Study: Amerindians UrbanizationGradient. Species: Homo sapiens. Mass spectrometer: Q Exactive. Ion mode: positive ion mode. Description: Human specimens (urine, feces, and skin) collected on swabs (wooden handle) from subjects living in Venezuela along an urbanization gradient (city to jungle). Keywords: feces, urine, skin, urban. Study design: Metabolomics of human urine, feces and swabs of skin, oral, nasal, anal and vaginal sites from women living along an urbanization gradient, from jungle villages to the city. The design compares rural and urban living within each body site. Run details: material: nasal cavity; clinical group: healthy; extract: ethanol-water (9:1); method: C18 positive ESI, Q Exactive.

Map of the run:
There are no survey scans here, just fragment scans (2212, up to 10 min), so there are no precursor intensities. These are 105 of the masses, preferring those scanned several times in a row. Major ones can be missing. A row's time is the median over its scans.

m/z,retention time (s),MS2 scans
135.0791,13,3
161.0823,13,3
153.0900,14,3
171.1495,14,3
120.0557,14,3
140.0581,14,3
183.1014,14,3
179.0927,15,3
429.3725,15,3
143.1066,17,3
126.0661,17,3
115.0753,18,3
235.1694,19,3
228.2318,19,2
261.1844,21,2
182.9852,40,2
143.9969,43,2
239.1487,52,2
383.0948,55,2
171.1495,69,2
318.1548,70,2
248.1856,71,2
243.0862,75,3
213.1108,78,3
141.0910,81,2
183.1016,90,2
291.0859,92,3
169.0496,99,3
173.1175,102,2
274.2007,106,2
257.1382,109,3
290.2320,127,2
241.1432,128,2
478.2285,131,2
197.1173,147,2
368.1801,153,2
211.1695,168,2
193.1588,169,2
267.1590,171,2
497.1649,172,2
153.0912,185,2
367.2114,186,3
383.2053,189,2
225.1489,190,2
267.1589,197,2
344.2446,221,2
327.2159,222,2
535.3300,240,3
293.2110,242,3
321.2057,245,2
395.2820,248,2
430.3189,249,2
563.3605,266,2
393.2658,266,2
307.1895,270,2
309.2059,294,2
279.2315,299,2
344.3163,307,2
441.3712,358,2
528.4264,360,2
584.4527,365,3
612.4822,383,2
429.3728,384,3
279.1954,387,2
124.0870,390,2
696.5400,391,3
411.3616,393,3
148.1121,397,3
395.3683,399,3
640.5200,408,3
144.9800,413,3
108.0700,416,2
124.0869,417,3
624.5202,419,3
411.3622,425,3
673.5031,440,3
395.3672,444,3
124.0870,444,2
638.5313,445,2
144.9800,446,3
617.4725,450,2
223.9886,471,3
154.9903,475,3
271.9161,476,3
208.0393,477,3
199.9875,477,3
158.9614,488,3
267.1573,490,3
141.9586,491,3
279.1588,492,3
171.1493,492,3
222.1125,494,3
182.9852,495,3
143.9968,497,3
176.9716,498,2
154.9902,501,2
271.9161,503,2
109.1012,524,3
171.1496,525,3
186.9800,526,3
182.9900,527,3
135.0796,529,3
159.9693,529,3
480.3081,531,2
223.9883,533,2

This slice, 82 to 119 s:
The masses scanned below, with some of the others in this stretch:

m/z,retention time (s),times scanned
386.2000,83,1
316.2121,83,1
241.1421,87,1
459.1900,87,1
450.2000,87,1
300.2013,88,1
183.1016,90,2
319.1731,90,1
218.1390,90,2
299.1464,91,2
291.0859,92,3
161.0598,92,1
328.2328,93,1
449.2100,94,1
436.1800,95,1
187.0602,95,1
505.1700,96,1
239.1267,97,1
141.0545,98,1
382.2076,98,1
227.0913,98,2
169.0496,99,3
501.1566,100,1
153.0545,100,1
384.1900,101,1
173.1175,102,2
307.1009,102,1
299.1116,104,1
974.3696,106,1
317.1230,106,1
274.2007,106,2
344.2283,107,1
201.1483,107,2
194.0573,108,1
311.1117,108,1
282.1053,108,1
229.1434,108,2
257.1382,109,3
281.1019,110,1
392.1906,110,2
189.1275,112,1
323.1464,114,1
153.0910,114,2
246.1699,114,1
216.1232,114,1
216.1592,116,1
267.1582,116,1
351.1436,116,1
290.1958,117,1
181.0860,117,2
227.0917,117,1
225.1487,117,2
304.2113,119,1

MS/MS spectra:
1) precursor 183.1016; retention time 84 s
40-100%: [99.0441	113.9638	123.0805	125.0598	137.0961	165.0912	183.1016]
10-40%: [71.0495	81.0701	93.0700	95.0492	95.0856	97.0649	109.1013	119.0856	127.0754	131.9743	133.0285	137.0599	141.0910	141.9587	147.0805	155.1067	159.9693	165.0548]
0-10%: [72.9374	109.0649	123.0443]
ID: The ion is C10H15O3+. Confidence 1.00.
Annotated peaks: m/z 183.1016 C10H15O3+ (precursor) | m/z 165.0912 C10H13O2+ | m/z 155.1067 C9H15O2+ | m/z 147.0805 C10H11O+ | m/z 141.0910 C8H13O2+ | m/z 137.0961 C9H13O+ | m/z 137.0599 C8H9O2+ | m/z 127.0754 C7H11O2+ | m/z 125.0598 C7H9O2+ | m/z 123.0443 C7H7O2+ | m/z 119.0856 C9H11+ | m/z 109.1013 C8H13+ | m/z 109.0649 C7H9O+ | m/z 99.0441 C5H7O2+ | m/z 97.0649 C6H9O+ | m/z 95.0856 C7H11+ | m/z 95.0492 C6H7O+ | m/z 93.0700 C7H9+ | m/z 81.0701 C6H9+ | m/z 71.0495 C4H7O+

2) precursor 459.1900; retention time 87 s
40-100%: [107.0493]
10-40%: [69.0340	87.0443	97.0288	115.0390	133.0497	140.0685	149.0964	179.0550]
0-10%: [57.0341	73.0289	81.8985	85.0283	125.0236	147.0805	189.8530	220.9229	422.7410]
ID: Fragments with one fitting formula: 149.0964 C10H13O+, 115.0390 C5H7O3+, 97.0288 C5H5O2+, 87.0443 C4H7O2+, 85.0283 C4H5O2+, 73.0289 C3H5O2+, 69.0340 C4H5O+. Formula: undetermined. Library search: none.

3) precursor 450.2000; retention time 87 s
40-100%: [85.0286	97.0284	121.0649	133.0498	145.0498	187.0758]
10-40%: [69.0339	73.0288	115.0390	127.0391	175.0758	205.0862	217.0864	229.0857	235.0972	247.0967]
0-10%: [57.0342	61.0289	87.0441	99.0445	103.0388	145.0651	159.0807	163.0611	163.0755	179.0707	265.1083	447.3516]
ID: [M+NH4]+ of C19H28O11; a weak lead is OCC1OC(OCCc2ccc(O)cc2)C(OC2OCC(O)C(O)C2O)C(O)C1O or something close to it. Confidence 0.52.
Structure candidates for C19H28O11 [M+NH4]+, most likely first: OCC1OC(OCCc2ccc(O)cc2)C(OC2OCC(O)C(O)C2O)C(O)C1O (0.29) | OCCc1ccc(OC2OC(COC3OCC(O)C(O)C3O)C(O)C(O)C2O)cc1 (0.09) | Oc1ccc(CCOC2OC(COC3OCC(O)C(O)C3O)C(O)C(O)C2O)cc1 (0.08) | Darendoside A, OCC1OC(OCCc2ccc(O)cc2)C(OC2OCC(O)(CO)C2O)C(O)C1O (0.03) | not listed (0.51)
Annotated peaks: m/z 247.0967 C14H15O4+ | m/z 235.0972 C13H15O4+ | m/z 229.0857 C14H13O3+ | m/z 217.0864 C13H13O3+ | m/z 205.0862 C12H13O3+ | m/z 187.0758 C12H11O2+ | m/z 179.0707 C10H11O3+ | m/z 175.0758 C11H11O2+ | m/z 163.0755 C10H11O2+ | m/z 163.0611 C6H11O5+ | m/z 159.0807 C11H11O+ | m/z 145.0651 C10H9O+ | m/z 145.0498 C6H9O4+ | m/z 133.0498 C5H9O4+ | m/z 127.0391 C6H7O3+ | m/z 121.0649 C8H9O+ | m/z 115.0390 C5H7O3+ | m/z 103.0388 C4H7O3+ | m/z 99.0445 C5H7O2+ | m/z 97.0284 C5H5O2+ | m/z 87.0441 C4H7O2+ | m/z 85.0286 C4H5O2+ | m/z 73.0288 C3H5O2+ | m/z 69.0339 C4H5O+ | m/z 61.0289 C2H5O2+ | m/z 57.0342 C3H5O+

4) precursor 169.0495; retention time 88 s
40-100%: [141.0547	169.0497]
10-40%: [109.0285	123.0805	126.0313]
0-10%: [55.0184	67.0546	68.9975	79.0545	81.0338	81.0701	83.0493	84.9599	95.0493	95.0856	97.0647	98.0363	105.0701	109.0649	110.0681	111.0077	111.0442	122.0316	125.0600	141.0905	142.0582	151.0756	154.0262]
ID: The ion is C8H9O4+. Confidence 1.00.
Annotated peaks: m/z 169.0497 C8H9O4+ (precursor) | m/z 141.0547 C7H9O3+ | m/z 126.0313 C6H6O3+• | m/z 111.0442 C6H7O2+ | m/z 109.0285 C6H5O2+ | m/z 81.0338 C5H5O+

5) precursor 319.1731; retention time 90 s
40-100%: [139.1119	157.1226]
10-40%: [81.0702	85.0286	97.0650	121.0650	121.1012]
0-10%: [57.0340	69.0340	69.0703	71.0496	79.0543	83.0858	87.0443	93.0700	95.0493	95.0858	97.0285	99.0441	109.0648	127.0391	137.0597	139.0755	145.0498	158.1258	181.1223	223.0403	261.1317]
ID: Ion C15H27O7+, likely [M+H]+ of C15H26O7; structure open. Confidence 0.80.
Annotated peaks: m/z 157.1226 C9H17O2+ | m/z 145.0498 C6H9O4+ | m/z 139.1119 C9H15O+ | m/z 127.0391 C6H7O3+ | m/z 121.0650 C8H9O+ | m/z 99.0441 C5H7O2+ | m/z 97.0650 C6H9O+ | m/z 97.0285 C5H5O2+ | m/z 95.0858 C7H11+ | m/z 93.0700 C7H9+ | m/z 87.0443 C4H7O2+ | m/z 85.0286 C4H5O2+ | m/z 81.0702 C6H9+ | m/z 69.0703 C5H9+ | m/z 69.0340 C4H5O+

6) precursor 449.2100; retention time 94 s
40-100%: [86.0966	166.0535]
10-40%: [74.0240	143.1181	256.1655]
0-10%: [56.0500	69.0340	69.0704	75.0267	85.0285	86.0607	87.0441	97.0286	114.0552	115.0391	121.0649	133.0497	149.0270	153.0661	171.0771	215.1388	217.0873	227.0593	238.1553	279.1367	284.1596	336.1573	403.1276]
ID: Ion C18H33N4O7S+, likely [M+H]+ of C18H32N4O7S; structure open. Confidence 0.95.
Structure candidates for C18H32N4O7S [M+H]+, most likely first: CC(=O)NC(C)C(=O)NCC(=O)NC(CC(C)C)C(=O)NC(CCS(C)=O)C(=O)O (in silico) (0.06) | CCC(C)C(NC(=O)CNC(=O)C(C)NC(C)=O)C(=O)NC(CCS(C)=O)C(=O)O (in silico) (0.04) | not listed (0.90)
Annotated peaks: m/z 284.1596 C13H22N3O4+ | m/z 279.1367 C11H23N2O4S+ | m/z 256.1655 C12H22N3O3+ | m/z 171.0771 C7H11N2O3+ | m/z 166.0535 C5H12NO3S+ | m/z 149.0270 C5H9O3S+ | m/z 143.1181 C7H15N2O+ | m/z 121.0649 C8H9O+ | m/z 114.0552 C5H8NO2+ | m/z 97.0286 C5H5O2+ | m/z 86.0966 C5H12N+ | m/z 75.0267 C3H7S+ | m/z 74.0240 C2H4NO2+

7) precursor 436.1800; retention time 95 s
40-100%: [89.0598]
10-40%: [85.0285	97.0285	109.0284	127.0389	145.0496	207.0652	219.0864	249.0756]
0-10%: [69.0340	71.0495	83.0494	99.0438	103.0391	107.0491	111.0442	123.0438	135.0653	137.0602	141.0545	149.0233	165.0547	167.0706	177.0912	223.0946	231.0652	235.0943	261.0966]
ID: Ion C18H30NO11+, likely [M+NH4]+ of C18H26O11; structure open. Confidence 0.99.
Annotated peaks: m/z 261.0966 C11H17O7+ | m/z 231.0652 C13H11O4+ | m/z 219.0864 C9H15O6+ | m/z 207.0652 C11H11O4+ | m/z 177.0912 C11H13O2+ | m/z 165.0547 C9H9O3+ | m/z 145.0496 C6H9O4+ | m/z 135.0653 C5H11O4+ | m/z 127.0389 C6H7O3+ | m/z 123.0438 C7H7O2+ | m/z 111.0442 C6H7O2+ | m/z 109.0284 C6H5O2+ | m/z 107.0491 C7H7O+ | m/z 103.0391 C4H7O3+ | m/z 99.0438 C5H7O2+ | m/z 97.0285 C5H5O2+ | m/z 89.0598 C4H9O2+ | m/z 85.0285 C4H5O2+ | m/z 71.0495 C4H7O+

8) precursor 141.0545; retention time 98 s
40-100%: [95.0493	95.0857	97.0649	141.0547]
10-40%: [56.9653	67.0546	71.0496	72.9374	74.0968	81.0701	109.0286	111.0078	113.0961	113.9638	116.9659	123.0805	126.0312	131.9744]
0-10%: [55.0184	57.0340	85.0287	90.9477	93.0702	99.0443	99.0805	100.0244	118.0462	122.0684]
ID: Ion C7H9O3+, likely [M+H]+ of C7H8O3; structure open. Confidence 0.96.
Annotated peaks: m/z 141.0547 C7H9O3+ (precursor) | m/z 126.0312 C6H6O3+• | m/z 111.0078 C5H3O3+ | m/z 109.0286 C6H5O2+ | m/z 99.0443 C5H7O2+ | m/z 97.0649 C6H9O+ | m/z 95.0493 C6H7O+ | m/z 85.0287 C4H5O2+ | m/z 71.0496 C4H7O+ | m/z 67.0546 C5H7+ | m/z 57.0340 C3H5O+ | m/z 55.0184 C3H3O+

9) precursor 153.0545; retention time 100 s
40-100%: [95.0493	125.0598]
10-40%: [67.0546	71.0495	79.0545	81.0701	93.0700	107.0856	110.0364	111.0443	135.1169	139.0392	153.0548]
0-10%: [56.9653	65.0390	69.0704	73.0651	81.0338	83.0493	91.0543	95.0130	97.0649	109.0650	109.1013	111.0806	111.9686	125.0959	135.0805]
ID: The ion is C8H9O3+. May be an in-source fragment. Confidence 1.00.
Annotated peaks: m/z 153.0548 C8H9O3+ (precursor) | m/z 139.0392 C7H7O3+ | m/z 125.0598 C7H9O2+ | m/z 111.0443 C6H7O2+ | m/z 110.0364 C6H6O2+• | m/z 109.0650 C7H9O+ | m/z 95.0493 C6H7O+ | m/z 81.0701 C6H9+ | m/z 79.0545 C6H7+ | m/z 71.0495 C4H7O+ | m/z 67.0546 C5H7+

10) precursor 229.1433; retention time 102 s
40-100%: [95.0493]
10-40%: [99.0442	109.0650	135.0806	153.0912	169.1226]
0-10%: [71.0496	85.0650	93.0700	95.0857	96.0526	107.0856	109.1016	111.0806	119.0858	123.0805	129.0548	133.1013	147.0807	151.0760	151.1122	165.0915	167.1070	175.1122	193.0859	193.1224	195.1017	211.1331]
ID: Ion C12H21O4+, likely [M+H]+ of C12H20O4; structure open. Confidence 0.95.
Annotated peaks: m/z 195.1017 C11H15O3+ | m/z 169.1226 C10H17O2+ | m/z 153.0912 C9H13O2+ | m/z 151.1122 C10H15O+ | m/z 135.0806 C9H11O+ | m/z 109.0650 C7H9O+ | m/z 99.0442 C5H7O2+ | m/z 95.0857 C7H11+ | m/z 95.0493 C6H7O+ | m/z 93.0700 C7H9+ | m/z 71.0496 C4H7O+

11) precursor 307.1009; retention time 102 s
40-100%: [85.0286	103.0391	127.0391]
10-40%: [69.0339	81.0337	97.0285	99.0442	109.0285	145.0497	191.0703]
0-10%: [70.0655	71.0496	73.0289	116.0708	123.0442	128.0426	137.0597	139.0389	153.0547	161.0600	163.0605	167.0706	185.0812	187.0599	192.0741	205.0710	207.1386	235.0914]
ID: The ion is C12H19O9+. Confidence 1.00.
Annotated peaks: m/z 205.0710 C8H13O6+ | m/z 191.0703 C11H11O3+ | m/z 187.0599 C8H11O5+ | m/z 185.0812 C9H13O4+ | m/z 163.0605 C6H11O5+ | m/z 153.0547 C8H9O3+ | m/z 145.0497 C6H9O4+ | m/z 139.0389 C7H7O3+ | m/z 137.0597 C8H9O2+ | m/z 127.0391 C6H7O3+ | m/z 123.0442 C7H7O2+ | m/z 109.0285 C6H5O2+ | m/z 103.0391 C4H7O3+ | m/z 99.0442 C5H7O2+ | m/z 97.0285 C5H5O2+ | m/z 85.0286 C4H5O2+ | m/z 81.0337 C5H5O+ | m/z 69.0339 C4H5O+

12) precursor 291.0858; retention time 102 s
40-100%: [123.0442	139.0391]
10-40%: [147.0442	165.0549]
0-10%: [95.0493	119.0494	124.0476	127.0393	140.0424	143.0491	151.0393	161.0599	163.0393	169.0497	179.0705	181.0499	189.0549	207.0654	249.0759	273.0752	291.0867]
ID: [M+H]+, C15H14O6, C1(O)Cc2c(O)cc(O)cc2OC1c1ccc(O)c(O)c1, epicatechin [level 2] The spectrum does not separate it from 3`,4,4`,5,7-Pentahydroxyflavan (Oc1cc(O)c2c(c1)OC(c1ccc(O)c(O)c1)CC2O).
Annotated peaks: m/z 291.0867 C15H15O6+ (precursor) | m/z 273.0752 C15H13O5+ | m/z 249.0759 C13H13O5+ | m/z 207.0654 C11H11O4+ | m/z 189.0549 C11H9O3+ | m/z 181.0499 C9H9O4+ | m/z 179.0705 C10H11O3+ | m/z 169.0497 C8H9O4+ | m/z 165.0549 C9H9O3+ | m/z 163.0393 C9H7O3+ | m/z 161.0599 C10H9O2+ | m/z 151.0393 C8H7O3+ | m/z 147.0442 C9H7O2+ | m/z 143.0491 C10H7O+ | m/z 139.0391 C7H7O3+ | m/z 127.0393 C6H7O3+ | m/z 123.0442 C7H7O2+ | m/z 119.0494 C8H7O+ | m/z 95.0493 C6H7O+

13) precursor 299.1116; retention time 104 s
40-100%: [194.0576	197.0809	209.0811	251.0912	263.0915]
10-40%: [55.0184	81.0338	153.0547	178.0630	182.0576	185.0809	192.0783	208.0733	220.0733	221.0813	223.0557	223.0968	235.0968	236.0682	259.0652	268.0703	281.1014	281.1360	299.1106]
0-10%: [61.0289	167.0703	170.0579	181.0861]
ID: The ion is C14H19O7+. Confidence 0.98.
Annotated peaks: m/z 299.1106 C14H19O7+ (precursor) | m/z 281.1014 C14H17O6+ | m/z 263.0915 C14H15O5+ | m/z 251.0912 C13H15O5+ | m/z 236.0682 C12H12O5+• | m/z 235.0968 C13H15O4+ | m/z 223.0968 C12H15O4+ | m/z 221.0813 C12H13O4+ | m/z 220.0733 C12H12O4+• | m/z 209.0811 C11H13O4+ | m/z 208.0733 C11H12O4+• | m/z 197.0809 C10H13O4+ | m/z 194.0576 C10H10O4+• | m/z 192.0783 C11H12O3+• | m/z 185.0809 C9H13O4+ | m/z 182.0576 C9H10O4+• | m/z 181.0861 C10H13O3+ | m/z 178.0630 C10H10O3+• | m/z 167.0703 C9H11O3+ | m/z 153.0547 C8H9O3+ | m/z 81.0338 C5H5O+ | m/z 61.0289 C2H5O2+ | m/z 55.0184 C3H3O+

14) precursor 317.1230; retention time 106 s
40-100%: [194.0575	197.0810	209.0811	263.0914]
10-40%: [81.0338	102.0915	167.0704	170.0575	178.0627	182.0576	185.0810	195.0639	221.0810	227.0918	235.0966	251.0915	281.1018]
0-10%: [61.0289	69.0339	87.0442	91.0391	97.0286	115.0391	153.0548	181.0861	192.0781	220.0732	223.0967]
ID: Ion C14H21O8+, likely [M+H]+ of C14H20O8; structure open. Confidence 0.97.
Annotated peaks: m/z 281.1018 C14H17O6+ | m/z 263.0914 C14H15O5+ | m/z 251.0915 C13H15O5+ | m/z 235.0966 C13H15O4+ | m/z 227.0918 C11H15O5+ | m/z 223.0967 C12H15O4+ | m/z 221.0810 C12H13O4+ | m/z 209.0811 C11H13O4+ | m/z 197.0810 C10H13O4+ | m/z 194.0575 C10H10O4+• | m/z 185.0810 C9H13O4+ | m/z 182.0576 C9H10O4+• | m/z 181.0861 C10H13O3+ | m/z 178.0627 C10H10O3+• | m/z 170.0575 C8H10O4+• | m/z 167.0704 C9H11O3+ | m/z 153.0548 C8H9O3+ | m/z 115.0391 C5H7O3+ | m/z 97.0286 C5H5O2+ | m/z 91.0391 C3H7O3+ | m/z 87.0442 C4H7O2+ | m/z 81.0338 C5H5O+ | m/z 69.0339 C4H5O+ | m/z 61.0289 C2H5O2+

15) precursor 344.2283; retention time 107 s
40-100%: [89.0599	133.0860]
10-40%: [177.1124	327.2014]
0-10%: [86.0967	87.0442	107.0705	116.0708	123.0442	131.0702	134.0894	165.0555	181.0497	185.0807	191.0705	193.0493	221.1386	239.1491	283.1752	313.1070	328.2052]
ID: [M+NH4]+ of C14H30O8: heptaethylene glycol, OCCOCCOCCOCCOCCOCCOCCO. Confidence 0.96. Likely class: Organooxygen compounds.
Structure candidates for C14H30O8 [M+NH4]+, most likely first: heptaethylene glycol, OCCOCCOCCOCCOCCOCCOCCO (0.96) | not listed (0.04)
Annotated peaks: m/z 327.2014 C14H31O8+ | m/z 177.1124 C8H17O4+ | m/z 89.0599 C4H9O2+

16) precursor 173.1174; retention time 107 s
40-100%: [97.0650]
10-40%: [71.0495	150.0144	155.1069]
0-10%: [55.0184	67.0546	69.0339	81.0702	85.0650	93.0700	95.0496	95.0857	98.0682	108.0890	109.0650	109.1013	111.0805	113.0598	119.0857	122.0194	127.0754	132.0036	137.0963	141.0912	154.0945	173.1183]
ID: The ion is C9H17O3+. Confidence 0.98.
Annotated peaks: m/z 173.1183 C9H17O3+ (precursor) | m/z 155.1069 C9H15O2+ | m/z 137.0963 C9H13O+ | m/z 113.0598 C6H9O2+ | m/z 97.0650 C6H9O+ | m/z 85.0650 C5H9O+ | m/z 71.0495 C4H7O+ | m/z 55.0184 C3H3O+

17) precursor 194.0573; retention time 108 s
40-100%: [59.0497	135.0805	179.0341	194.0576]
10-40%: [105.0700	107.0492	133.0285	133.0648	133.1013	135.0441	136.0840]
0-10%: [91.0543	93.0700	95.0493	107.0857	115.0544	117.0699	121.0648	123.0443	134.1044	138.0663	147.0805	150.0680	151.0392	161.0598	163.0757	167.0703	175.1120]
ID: Reads as calcium adduct ion (CaC5H13N3ONa+). Confidence 0.57.

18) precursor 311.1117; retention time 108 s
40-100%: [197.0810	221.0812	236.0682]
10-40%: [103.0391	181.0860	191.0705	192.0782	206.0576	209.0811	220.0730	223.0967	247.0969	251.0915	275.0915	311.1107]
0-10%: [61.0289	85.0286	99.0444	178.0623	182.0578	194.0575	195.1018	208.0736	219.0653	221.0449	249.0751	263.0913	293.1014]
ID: The ion is C15H19O7+. Confidence 0.99.
Annotated peaks: m/z 311.1107 C15H19O7+ (precursor) | m/z 293.1014 C15H17O6+ | m/z 275.0915 C15H15O5+ | m/z 263.0913 C14H15O5+ | m/z 251.0915 C13H15O5+ | m/z 249.0751 C13H13O5+ | m/z 247.0969 C14H15O4+ | m/z 236.0682 C12H12O5+• | m/z 223.0967 C12H15O4+ | m/z 221.0812 C12H13O4+ | m/z 221.0449 C11H9O5+ | m/z 220.0730 C12H12O4+• | m/z 219.0653 C12H11O4+ | m/z 209.0811 C11H13O4+ | m/z 206.0576 C11H10O4+• | m/z 197.0810 C10H13O4+ | m/z 195.1018 C11H15O3+ | m/z 192.0782 C11H12O3+• | m/z 191.0705 C11H11O3+ | m/z 181.0860 C10H13O3+ | m/z 103.0391 C4H7O3+ | m/z 99.0444 C5H7O2+ | m/z 85.0286 C4H5O2+ | m/z 61.0289 C2H5O2+

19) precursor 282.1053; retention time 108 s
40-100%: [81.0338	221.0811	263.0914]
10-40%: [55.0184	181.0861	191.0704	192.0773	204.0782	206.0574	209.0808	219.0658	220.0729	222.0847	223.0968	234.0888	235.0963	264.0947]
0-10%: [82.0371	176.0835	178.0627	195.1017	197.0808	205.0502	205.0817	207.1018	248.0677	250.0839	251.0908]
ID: Best ion formula, uncertain: C14H17O6+. The selected precursor is its M+1 isotope peak. Confidence 0.90.

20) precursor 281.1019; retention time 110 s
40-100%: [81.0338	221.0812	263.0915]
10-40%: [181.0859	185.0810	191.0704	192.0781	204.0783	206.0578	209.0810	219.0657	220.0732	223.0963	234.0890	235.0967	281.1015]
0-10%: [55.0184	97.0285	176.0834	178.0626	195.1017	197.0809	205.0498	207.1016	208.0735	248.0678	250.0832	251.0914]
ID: Appears at about the same time as scan 14, and the two masses fit one molecule, C14H20O8, as [M+H]+ there and [M+H-2H2O]+ here. That would make the ion C14H17O6+.
Annotated peaks: m/z 281.1015 C14H17O6+ (precursor) | m/z 263.0915 C14H15O5+ | m/z 251.0914 C13H15O5+ | m/z 235.0967 C13H15O4+ | m/z 234.0890 C13H14O4+• | m/z 223.0963 C12H15O4+ | m/z 221.0812 C12H13O4+ | m/z 220.0732 C12H12O4+• | m/z 219.0657 C12H11O4+ | m/z 209.0810 C11H13O4+ | m/z 207.1016 C12H15O3+ | m/z 206.0578 C11H10O4+• | m/z 205.0498 C11H9O4+ | m/z 204.0783 C12H12O3+• | m/z 197.0809 C10H13O4+ | m/z 195.1017 C11H15O3+ | m/z 192.0781 C11H12O3+• | m/z 191.0704 C11H11O3+ | m/z 185.0810 C9H13O4+ | m/z 181.0859 C10H13O3+ | m/z 97.0285 C5H5O2+ | m/z 81.0338 C5H5O+ | m/z 55.0184 C3H3O+

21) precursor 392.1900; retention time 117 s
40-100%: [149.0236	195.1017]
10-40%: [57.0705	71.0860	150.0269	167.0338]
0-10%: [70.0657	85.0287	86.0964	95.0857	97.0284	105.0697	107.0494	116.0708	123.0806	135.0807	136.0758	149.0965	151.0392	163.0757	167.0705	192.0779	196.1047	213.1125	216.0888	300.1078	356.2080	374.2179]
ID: Ion C17H30NO9+, likely [M+NH4]+ of C17H26O9; structure open. Confidence 0.97.
Structure candidates for C17H26O9 [M+NH4]+, most likely first: CCC(O)c1cc(OC)c(OC2OC(CO)C(O)C(O)C2O)c(OC)c1 (0.26) | not listed (0.74)
Annotated peaks: m/z 213.1125 C11H17O4+ | m/z 195.1017 C11H15O3+ | m/z 167.0705 C9H11O3+ | m/z 167.0338 C8H7O4+ | m/z 163.0757 C10H11O2+ | m/z 149.0236 C8H5O3+ | m/z 107.0494 C7H7O+ | m/z 85.0287 C4H5O2+ | m/z 71.0860 C5H11+ | m/z 57.0705 C4H9+

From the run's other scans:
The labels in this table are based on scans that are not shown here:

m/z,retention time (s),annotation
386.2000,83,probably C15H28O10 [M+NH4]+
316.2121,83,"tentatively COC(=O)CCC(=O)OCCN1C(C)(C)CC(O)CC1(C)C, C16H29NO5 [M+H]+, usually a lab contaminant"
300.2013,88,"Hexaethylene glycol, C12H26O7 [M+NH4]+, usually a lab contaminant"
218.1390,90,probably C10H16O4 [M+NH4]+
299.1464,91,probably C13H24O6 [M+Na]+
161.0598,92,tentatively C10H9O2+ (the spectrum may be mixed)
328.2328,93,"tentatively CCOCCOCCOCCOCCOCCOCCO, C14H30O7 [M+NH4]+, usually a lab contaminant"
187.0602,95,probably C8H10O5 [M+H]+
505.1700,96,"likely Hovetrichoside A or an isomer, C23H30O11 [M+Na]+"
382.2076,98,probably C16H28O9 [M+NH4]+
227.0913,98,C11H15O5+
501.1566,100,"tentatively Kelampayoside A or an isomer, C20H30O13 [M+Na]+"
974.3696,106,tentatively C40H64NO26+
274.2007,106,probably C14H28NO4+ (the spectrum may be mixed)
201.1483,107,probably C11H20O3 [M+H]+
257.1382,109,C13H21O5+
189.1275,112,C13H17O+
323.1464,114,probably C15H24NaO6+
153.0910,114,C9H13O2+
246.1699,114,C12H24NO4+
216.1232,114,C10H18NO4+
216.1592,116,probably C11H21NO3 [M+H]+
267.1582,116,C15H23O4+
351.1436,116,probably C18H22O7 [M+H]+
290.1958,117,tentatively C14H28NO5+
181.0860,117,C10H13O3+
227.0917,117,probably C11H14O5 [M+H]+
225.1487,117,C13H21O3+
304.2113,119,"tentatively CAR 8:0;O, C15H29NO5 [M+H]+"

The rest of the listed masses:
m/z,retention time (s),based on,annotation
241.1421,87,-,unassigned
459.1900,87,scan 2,unassigned
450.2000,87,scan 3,"tentatively OCC1OC(OCCc2ccc(O)cc2)C(OC2OCC(O)C(O)C2O)C(O)C1O or an isomer, C19H28O11 [M+NH4]+"
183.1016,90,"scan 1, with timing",probably [M+H-H2O]+ of the molecule that gives 218.1390 (C10H16O4)
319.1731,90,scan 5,probably C15H26O7 [M+H]+
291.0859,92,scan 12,"putatively epicatechin or an isomer, C15H14O6 [M+H]+"
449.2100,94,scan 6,probably C18H32N4O7S [M+H]+
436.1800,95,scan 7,probably C18H26O11 [M+NH4]+
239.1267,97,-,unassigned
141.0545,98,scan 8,probably C7H8O3 [M+H]+
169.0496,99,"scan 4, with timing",probably [M+H-H2O]+ of the molecule that gives 187.0602 (C8H10O5)
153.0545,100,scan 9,C8H9O3+
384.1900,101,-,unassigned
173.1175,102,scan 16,C9H17O3+
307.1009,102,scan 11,C12H19O9+
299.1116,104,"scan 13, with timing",probably [M+H-H2O]+ of the molecule that gives 317.1230 (C14H20O8)
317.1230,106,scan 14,probably C14H20O8 [M+H]+
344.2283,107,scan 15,"heptaethylene glycol, C14H30O8 [M+NH4]+, usually a lab contaminant"
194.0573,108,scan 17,probably a calcium adduct ion
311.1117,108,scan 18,C15H19O7+
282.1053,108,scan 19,perhaps an isotope peak of C14H17O6+
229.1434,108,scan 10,probably C12H20O4 [M+H]+
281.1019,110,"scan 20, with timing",probably [M+H-2H2O]+ of the molecule that gives 317.1230 (C14H20O8)
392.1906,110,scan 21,probably C17H26O9 [M+NH4]+

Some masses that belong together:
- At 90 s, 2 masses probably come from one molecule, C10H16O4: 218.1390 [M+NH4]+ and 183.1016 [M+H-H2O]+.
- At 95 s, 2 masses probably come from one molecule, C8H10O5: 187.0602 [M+H]+ and 169.0496 [M+H-H2O]+.
- At 106 s, 3 masses probably come from one molecule, C14H20O8: 317.1230 [M+H]+, 299.1116 [M+H-H2O]+ and 281.1019 [M+H-2H2O]+.